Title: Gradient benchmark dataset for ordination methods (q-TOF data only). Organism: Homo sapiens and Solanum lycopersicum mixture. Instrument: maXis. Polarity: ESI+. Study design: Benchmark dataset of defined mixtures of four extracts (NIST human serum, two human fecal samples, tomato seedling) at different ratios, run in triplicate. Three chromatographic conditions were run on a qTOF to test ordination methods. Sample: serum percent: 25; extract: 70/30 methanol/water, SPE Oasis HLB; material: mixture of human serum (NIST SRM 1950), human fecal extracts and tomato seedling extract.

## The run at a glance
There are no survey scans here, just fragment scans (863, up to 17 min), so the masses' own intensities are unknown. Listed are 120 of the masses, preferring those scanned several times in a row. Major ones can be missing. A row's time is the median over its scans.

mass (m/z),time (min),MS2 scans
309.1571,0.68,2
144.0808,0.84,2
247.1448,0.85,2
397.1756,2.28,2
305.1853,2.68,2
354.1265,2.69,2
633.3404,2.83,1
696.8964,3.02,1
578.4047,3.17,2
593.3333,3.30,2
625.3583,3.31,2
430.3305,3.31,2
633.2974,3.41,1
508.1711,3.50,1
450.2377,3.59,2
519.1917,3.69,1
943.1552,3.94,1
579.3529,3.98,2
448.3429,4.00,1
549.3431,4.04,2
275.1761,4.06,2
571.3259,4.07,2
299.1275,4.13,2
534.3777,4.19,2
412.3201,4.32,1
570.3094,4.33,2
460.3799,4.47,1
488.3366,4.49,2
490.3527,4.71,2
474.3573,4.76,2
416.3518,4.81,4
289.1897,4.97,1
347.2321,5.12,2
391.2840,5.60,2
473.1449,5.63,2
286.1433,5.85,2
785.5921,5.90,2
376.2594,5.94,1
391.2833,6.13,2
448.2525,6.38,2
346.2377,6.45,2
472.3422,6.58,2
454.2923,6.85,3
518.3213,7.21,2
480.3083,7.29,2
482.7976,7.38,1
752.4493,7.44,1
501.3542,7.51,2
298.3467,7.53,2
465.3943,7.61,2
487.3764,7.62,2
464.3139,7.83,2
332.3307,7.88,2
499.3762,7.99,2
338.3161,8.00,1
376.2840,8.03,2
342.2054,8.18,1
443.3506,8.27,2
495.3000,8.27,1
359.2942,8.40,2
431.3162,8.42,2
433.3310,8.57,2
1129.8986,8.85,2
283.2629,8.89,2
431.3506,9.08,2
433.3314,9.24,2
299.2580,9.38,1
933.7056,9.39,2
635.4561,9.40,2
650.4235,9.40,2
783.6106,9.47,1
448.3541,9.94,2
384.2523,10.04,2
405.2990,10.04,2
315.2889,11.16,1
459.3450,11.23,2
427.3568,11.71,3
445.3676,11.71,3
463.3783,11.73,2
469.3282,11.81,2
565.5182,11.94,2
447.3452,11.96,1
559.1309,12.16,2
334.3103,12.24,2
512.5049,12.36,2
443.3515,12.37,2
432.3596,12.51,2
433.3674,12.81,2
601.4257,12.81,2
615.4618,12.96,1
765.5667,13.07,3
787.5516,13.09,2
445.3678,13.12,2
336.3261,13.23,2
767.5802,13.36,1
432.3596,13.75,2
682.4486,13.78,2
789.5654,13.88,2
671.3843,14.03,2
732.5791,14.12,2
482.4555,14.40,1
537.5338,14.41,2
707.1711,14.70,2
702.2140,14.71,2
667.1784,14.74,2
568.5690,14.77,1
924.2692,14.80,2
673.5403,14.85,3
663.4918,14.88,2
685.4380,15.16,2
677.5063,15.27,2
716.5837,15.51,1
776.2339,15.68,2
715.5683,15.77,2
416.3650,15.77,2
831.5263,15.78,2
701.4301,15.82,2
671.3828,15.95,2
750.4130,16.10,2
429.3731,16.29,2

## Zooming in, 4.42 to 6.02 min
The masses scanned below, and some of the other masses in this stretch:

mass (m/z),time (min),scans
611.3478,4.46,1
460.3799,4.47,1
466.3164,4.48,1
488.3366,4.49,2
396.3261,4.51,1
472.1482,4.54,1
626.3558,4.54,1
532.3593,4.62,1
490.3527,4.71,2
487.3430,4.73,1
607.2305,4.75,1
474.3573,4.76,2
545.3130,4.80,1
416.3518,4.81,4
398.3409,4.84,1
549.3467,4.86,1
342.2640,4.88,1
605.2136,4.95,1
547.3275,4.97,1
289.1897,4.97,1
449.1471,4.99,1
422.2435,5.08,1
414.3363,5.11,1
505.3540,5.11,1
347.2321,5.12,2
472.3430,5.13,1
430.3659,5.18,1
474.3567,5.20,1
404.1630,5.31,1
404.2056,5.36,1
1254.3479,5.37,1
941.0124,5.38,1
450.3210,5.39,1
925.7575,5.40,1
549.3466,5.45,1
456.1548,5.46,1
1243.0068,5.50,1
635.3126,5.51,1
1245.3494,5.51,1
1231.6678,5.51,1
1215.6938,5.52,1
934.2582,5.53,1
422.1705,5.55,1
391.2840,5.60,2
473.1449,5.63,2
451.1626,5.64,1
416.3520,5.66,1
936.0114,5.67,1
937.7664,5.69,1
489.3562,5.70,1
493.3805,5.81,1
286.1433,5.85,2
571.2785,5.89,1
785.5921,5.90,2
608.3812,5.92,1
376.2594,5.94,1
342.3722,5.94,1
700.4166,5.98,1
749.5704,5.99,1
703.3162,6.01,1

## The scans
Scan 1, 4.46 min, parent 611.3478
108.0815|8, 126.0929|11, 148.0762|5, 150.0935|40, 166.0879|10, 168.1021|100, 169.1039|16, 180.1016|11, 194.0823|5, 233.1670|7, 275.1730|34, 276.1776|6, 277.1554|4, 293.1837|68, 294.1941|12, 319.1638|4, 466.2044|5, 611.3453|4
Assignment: Ion C33H47N4O7+, likely [M+H]+ of C33H46N4O7; structure open. Confidence 0.83.
Peak assignments:
  108.0815: C7H10N+
  148.0762: C9H10NO+
  168.1021: C9H14NO2+
  180.1016: C10H14NO2+
  277.1554: C15H21N2O3+
  294.1941: C16H26N2O3+•
  319.1638: C17H23N2O4+
  611.3453: C33H47N4O7+ (precursor)

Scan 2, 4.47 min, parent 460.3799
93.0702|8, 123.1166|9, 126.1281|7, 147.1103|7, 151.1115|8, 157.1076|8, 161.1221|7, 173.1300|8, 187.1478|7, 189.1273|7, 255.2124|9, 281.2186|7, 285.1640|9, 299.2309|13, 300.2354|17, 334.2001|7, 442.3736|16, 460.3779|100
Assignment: Tentative composition C29H50NO3+. This scan alone may not settle the call.

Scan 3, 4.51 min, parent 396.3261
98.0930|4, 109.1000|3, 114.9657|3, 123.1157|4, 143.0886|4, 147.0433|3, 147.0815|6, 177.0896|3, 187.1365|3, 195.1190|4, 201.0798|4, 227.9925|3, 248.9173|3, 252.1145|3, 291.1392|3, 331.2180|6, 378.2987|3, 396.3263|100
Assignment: The ion is C27H42NO+. This scan alone may not settle the call.

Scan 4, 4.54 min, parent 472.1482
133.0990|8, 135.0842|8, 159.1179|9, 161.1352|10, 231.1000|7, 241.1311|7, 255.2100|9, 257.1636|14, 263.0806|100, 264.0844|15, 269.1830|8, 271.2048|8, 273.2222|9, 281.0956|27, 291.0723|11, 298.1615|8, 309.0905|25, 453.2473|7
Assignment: Ion C26H22N3O6+, likely [M+H]+ of C26H21N3O6; structure open. This scan alone may not settle the call. Confidence 0.79.
Possible structures for C26H21N3O6 [M+H]+ (probability):
  O=C(NC(Cc1ccc(O)cc1)C(=O)O)c1cc2c([nH]c3ccccc32)c(-c2ccc(CO)o2)n1 (in silico), p=0.15
  not listed, p=0.85
Peak assignments:
  263.0806: C16H11N2O2+
  281.0956: C21H13O+
  291.0723: C14H13NO6+•
  309.0905: C22H13O2+

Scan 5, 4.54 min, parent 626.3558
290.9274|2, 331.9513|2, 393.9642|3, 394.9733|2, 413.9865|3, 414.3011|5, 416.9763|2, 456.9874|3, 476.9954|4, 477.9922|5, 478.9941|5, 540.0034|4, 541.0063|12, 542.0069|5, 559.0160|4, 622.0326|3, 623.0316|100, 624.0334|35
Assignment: The ion is C32H52NO11+. Some main peaks are unassigned, so the spectrum may be mixed.

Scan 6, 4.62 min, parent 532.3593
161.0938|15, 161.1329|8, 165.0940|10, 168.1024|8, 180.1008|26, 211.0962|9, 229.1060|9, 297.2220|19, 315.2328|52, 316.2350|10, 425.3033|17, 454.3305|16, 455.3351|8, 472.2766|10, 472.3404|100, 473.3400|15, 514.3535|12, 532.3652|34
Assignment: Fragments with one fitting formula: 168.1024 C9H14NO2+, 161.1329 C12H17+. No formula scored well. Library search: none.

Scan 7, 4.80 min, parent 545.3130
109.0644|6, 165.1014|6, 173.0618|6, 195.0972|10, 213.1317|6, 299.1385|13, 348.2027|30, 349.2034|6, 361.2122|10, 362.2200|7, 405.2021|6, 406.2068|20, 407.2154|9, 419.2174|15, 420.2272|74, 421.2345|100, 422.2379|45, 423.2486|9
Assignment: Tentative composition C32H41N4O4+. Confidence 0.82. Likely class: Tetrapyrroles and derivatives.
Peak assignments:
  109.0644: C7H9O+
  165.1014: C9H13N2O+
  299.1385: C17H19N2O3+
  348.2027: C19H28N2O4+•
  361.2122: C20H29N2O4+
  419.2174: C25H29N3O3+•
  420.2272: C25H30N3O3+

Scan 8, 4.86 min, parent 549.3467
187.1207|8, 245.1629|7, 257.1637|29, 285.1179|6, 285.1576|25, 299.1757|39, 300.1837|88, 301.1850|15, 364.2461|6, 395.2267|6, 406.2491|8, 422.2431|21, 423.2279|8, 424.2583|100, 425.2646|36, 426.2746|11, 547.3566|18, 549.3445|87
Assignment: Tentative composition C32H45N4O4+. Confidence 0.62.
Peak assignments:
  257.1637: C16H21N2O+
  285.1576: C17H21N2O2+
  299.1757: C18H23N2O2+
  300.1837: C18H24N2O2+•
  406.2491: C25H32N3O2+
  422.2431: C25H32N3O3+
  423.2279: C25H31N2O4+
  424.2583: C25H34N3O3+
  426.2746: C25H36N3O3+
  549.3445: C32H45N4O4+ (precursor)

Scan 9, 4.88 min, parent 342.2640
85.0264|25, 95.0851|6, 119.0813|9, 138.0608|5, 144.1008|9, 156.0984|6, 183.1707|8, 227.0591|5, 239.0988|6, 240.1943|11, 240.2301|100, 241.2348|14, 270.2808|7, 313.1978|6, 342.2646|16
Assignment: The ion is C19H36NO4+. This scan alone may not settle the call.

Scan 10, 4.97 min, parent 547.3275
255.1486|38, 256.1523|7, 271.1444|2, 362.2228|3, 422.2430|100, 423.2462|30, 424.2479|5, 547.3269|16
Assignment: Ion C32H43N4O4+, likely [M+H]+ of C32H42N4O4; structure open. Confidence 0.80. Likely class: Tetrapyrroles and derivatives.
Peak assignments:
  255.1486: C16H19N2O+
  422.2430: C25H32N3O3+
  547.3269: C32H43N4O4+ (precursor)

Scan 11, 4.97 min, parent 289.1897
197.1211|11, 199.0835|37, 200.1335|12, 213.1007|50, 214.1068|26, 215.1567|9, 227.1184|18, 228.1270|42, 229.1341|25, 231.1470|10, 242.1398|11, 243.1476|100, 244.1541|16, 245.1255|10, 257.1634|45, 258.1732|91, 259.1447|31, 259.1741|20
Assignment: Neutral losses: CH4O to 257.1634, C2H6O to 243.1476. Candidate ion formulas, none certain: C17H25N2O2+, score 0.25. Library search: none.

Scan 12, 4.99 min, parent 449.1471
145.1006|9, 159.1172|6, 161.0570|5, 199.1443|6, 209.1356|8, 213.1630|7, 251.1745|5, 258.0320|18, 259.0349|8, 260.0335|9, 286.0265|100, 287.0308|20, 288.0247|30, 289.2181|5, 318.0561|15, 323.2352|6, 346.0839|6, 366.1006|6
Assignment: Tentative composition C22H26ClN2O6+. Confidence 0.67.
Possible structures for C22H25ClN2O6 [M+H]+ (probability):
  CCOC(=O)c1c(COCCNC(C)=O)nc(C)c(C(=O)OC)c1-c1ccccc1Cl (in silico), p=0.12
  COC(=O)c1c(C)nc(CO)c(C(=O)NC(CC(C)C)C(=O)O)c1-c1ccccc1Cl (in silico), p=0.05
  not listed, p=0.83
Peak assignments:
  145.1006: C11H13+
  159.1172: C12H15+
  199.1443: C10H19N2O2+
  213.1630: C16H21+
  251.1745: C14H23N2O2+
  258.0320: C14H9ClNO2+
  286.0265: C15H9ClNO3+
  318.0561: C19H11ClN2O+•
  346.0839: C18H17ClNO4+

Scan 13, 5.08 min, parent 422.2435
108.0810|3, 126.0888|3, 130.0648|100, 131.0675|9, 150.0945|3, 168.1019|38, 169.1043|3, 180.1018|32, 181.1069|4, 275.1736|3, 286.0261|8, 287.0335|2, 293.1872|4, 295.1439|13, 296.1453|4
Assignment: Ion C25H32N3O3+, likely [M+H]+ of C25H31N3O3; structure open. Confidence 0.88.
Peak assignments:
  130.0648: C9H8N+
  168.1019: C9H14NO2+
  180.1018: C10H14NO2+
  293.1872: C16H25N2O3+
  295.1439: C18H19N2O2+

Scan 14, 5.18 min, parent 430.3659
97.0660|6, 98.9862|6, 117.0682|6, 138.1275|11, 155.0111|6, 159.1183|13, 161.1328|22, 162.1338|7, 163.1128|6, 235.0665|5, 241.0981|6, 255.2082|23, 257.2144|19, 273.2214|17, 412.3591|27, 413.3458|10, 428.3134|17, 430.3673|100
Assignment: The ion is C28H48NO2+. This scan alone may not settle the call.

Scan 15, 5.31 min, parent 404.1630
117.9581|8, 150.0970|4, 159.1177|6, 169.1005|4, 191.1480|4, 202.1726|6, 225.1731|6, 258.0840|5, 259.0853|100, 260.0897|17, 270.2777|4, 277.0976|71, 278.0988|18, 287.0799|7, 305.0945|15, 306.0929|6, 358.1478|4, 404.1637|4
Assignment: Tentative composition C23H22N3O4+. This scan alone may not settle the call. Confidence 0.64.
Peak assignments:
  259.0853: C17H11N2O+
  277.0976: C17H13N2O2+
  287.0799: C18H11N2O2+
  305.0945: C21H11N3+•
  404.1637: C23H22N3O4+ (precursor)

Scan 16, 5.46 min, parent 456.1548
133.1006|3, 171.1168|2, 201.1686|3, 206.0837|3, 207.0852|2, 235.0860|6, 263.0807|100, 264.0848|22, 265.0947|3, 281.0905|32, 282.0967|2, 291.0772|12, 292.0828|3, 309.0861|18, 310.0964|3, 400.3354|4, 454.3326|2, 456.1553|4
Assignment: Ion C26H22N3O5+, likely [M+H]+ of C26H21N3O5; structure open. Confidence 0.89.
Possible structures for C26H21N3O5 [M+H]+ (probability):
  O=C(NC(Cc1ccccc1)C(=O)O)c1cc2c([nH]c3ccccc32)c(-c2ccc(CO)o2)n1 (in silico), p=0.21
  not listed, p=0.79
Peak assignments:
  235.0860: C15H11N2O+
  263.0807: C16H11N2O2+
  281.0905: C16H13N2O3+
  291.0772: C17H11N2O3+
  309.0861: C17H13N2O4+
  456.1553: C26H22N3O5+ (precursor)

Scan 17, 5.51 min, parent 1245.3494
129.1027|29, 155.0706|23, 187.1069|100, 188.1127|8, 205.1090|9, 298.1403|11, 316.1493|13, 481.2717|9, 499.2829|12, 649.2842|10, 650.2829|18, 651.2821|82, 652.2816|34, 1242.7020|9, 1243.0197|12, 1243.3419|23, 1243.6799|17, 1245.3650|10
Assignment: Fragments with one fitting formula: 155.0706 C8H11O3+, 129.1027 C6H13N2O+. No formula scored well. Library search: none.

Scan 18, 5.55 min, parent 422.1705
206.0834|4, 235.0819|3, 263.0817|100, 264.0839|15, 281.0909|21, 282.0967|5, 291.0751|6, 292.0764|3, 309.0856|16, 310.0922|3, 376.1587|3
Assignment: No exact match. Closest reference: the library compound, CC(C)CC(NC(=O)c1cc(-c2ccccn2)nc2ccccc12)C(=O)O ([M+H]+ 364.1656), shifted by +58.0055 (+C2H2O2). That gives C23H23N3O5 ([M+H]+). The formula is firmer than the structure.
Peak assignments:
  263.0817: C16H11N2O2+
  281.0909: C16H13N2O3+
  291.0751: C17H11N2O3+
  309.0856: C17H13N2O4+

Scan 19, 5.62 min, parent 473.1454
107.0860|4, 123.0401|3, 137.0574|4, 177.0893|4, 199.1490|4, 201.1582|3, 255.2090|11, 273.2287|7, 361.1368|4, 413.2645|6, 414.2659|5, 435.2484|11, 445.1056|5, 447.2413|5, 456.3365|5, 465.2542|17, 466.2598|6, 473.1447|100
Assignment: The ion is C22H27ClN2NaO6+. This ion alone may not settle the call.

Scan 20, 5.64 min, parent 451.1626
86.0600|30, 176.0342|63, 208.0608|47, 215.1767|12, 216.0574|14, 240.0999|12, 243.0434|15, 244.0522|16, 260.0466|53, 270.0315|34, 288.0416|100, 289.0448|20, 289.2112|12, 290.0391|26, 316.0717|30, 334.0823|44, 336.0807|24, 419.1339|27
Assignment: [M+H]+ of C22H27ClN2O6; a weak lead is N-acetylamlodipine, CCOC(=O)C1=C(COCCNC(C)=O)NC(C)=C(C(=O)OC)C1c1ccccc1Cl or something close to it. Confidence 0.51.
Possible structures for C22H27ClN2O6 [M+H]+ (probability):
  N-acetylamlodipine, CCOC(=O)C1=C(COCCNC(C)=O)NC(C)=C(C(=O)OC)C1c1ccccc1Cl, p=0.44
  not listed, p=0.56
Peak assignments:
  86.0600: C4H8NO+
  176.0342: C9H6NO3+
  208.0608: C10H10NO4+
  216.0574: C13H11ClN+
  240.0999: C9H19ClNO4+
  244.0522: C14H11ClNO+
  260.0466: C14H11ClNO2+
  288.0416: C15H11ClNO3+
  316.0717: C17H15ClNO3+
  334.0823: C17H17ClNO4+
  419.1339: C21H24ClN2O5+

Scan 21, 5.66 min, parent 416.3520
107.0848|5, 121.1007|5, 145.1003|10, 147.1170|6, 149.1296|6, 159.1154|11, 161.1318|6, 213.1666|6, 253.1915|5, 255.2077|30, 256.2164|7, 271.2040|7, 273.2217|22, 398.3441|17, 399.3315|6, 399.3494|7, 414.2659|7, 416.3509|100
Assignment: The ion is C27H46NO2+. This scan alone may not settle the call.

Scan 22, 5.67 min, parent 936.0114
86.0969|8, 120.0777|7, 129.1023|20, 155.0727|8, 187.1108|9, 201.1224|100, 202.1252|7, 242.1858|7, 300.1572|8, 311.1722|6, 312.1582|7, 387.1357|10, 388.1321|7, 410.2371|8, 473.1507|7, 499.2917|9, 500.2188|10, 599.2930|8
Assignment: Fragments with one fitting formula: 129.1023 C6H13N2O+, 86.0969 C5H12N+. No formula scored well. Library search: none.

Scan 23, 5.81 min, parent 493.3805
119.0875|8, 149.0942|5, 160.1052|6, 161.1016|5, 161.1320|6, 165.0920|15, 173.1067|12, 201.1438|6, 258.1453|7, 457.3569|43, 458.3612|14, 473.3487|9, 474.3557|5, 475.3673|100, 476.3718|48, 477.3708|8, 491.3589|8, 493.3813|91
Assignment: Tentative composition C32H49N2O2+. This scan alone may not settle the call. Confidence 0.76.
Peak assignments:
  161.1320: C12H17+
  173.1067: C11H13N2+
  457.3569: C32H45N2+
  475.3673: C32H47N2O+
  493.3813: C32H49N2O2+ (precursor)

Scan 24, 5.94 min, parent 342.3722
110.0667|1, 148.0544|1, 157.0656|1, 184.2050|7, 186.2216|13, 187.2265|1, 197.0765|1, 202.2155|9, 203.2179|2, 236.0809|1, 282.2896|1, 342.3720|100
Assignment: Ion C22H48NO+, likely [M]+ of C22H48NO; structure open. Confidence 0.91.
Possible structures for C22H48NO [M]+ (probability):
  CCCCCCCCCC[N+](C)(C)CCCCCCCCCCO (in silico), p=0.21
  not listed, p=0.79
Peak assignments:
  184.2050: C12H26N+
  186.2216: C12H28N+
  202.2155: C12H28NO+
  342.3720: C22H48NO+ (precursor)

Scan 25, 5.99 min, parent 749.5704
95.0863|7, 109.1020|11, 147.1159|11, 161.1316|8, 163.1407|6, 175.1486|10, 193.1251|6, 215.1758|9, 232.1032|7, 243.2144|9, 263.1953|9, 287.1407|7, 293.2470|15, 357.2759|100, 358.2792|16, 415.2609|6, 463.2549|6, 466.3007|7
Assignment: Fragments with one fitting formula: 161.1316 C12H17+, 147.1159 C11H15+, 95.0863 C7H11+. No formula scored well. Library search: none.

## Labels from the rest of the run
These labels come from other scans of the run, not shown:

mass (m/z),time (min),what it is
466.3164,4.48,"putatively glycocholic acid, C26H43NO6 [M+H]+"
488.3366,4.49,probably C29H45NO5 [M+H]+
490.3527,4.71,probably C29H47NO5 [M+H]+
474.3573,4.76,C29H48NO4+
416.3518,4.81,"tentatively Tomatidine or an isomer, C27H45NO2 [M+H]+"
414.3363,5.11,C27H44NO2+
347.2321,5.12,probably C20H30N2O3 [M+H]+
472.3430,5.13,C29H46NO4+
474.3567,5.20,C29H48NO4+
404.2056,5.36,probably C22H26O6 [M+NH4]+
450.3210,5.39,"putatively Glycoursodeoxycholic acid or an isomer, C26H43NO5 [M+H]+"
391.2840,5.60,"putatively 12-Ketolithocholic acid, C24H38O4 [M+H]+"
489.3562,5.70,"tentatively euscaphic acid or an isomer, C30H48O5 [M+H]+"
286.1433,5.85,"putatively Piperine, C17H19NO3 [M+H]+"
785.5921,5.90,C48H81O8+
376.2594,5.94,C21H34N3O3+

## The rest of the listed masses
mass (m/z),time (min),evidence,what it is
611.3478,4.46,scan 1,probably C33H46N4O7 [M+H]+
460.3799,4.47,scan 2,tentatively C29H50NO3+
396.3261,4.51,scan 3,probably C27H42NO+
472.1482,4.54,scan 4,probably C26H21N3O6 [M+H]+
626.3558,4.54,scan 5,probably C32H52NO11+ (the spectrum may be mixed)
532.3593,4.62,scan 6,unlabelled
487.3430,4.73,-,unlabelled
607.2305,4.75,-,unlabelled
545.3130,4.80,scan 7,tentatively C32H41N4O4+
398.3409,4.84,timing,probably [M+H-H2O]+ of the molecule that gives 416.3518 (tentatively Tomatidine or an isomer)
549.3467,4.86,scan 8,tentatively C32H45N4O4+
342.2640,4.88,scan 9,probably C19H36NO4+
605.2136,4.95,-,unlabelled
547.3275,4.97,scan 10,probably C32H42N4O4 [M+H]+
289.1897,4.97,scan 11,unlabelled
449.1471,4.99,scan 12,tentatively C22H26ClN2O6+
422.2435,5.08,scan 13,probably C25H31N3O3 [M+H]+
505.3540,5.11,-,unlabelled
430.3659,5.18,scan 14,probably C28H48NO2+
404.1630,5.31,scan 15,tentatively C23H22N3O4+
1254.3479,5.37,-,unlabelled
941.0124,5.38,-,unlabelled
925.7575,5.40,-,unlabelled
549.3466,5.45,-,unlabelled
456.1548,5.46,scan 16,probably C26H21N3O5 [M+H]+
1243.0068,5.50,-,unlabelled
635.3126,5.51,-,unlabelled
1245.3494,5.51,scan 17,unlabelled
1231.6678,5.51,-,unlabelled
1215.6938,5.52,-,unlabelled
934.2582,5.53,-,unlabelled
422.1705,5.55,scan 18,probably C23H23N3O5 [M+H]+
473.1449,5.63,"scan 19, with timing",probably [M+Na]+ of the molecule that gives 451.1626 (tentatively N-acetylamlodipine or an isomer)
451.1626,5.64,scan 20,"tentatively N-acetylamlodipine or an isomer, C22H27ClN2O6 [M+H]+"
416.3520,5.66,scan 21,probably C27H46NO2+
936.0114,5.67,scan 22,unlabelled
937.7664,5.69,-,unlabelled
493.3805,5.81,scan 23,tentatively C32H49N2O2+
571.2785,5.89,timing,probably [2M+H]+ of the molecule that gives 286.1433 (putatively Piperine)
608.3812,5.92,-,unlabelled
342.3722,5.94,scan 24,probably C22H48NO [M]+
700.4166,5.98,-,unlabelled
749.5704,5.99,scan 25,unlabelled
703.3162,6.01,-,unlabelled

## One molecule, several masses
- At 4.81 min, 2 masses probably come from one molecule, tentatively Tomatidine or an isomer (C27H45NO2): 416.3518 [M+H]+ and 398.3409 [M+H-H2O]+.
- At 5.64 min, 2 masses probably come from one molecule, tentatively N-acetylamlodipine or an isomer (C22H27ClN2O6): 451.1626 [M+H]+ and 473.1449 [M+Na]+.
- At 5.85 min, 2 masses probably come from one molecule, putatively Piperine (C17H19NO3): 286.1433 [M+H]+ and 571.2785 [2M+H]+.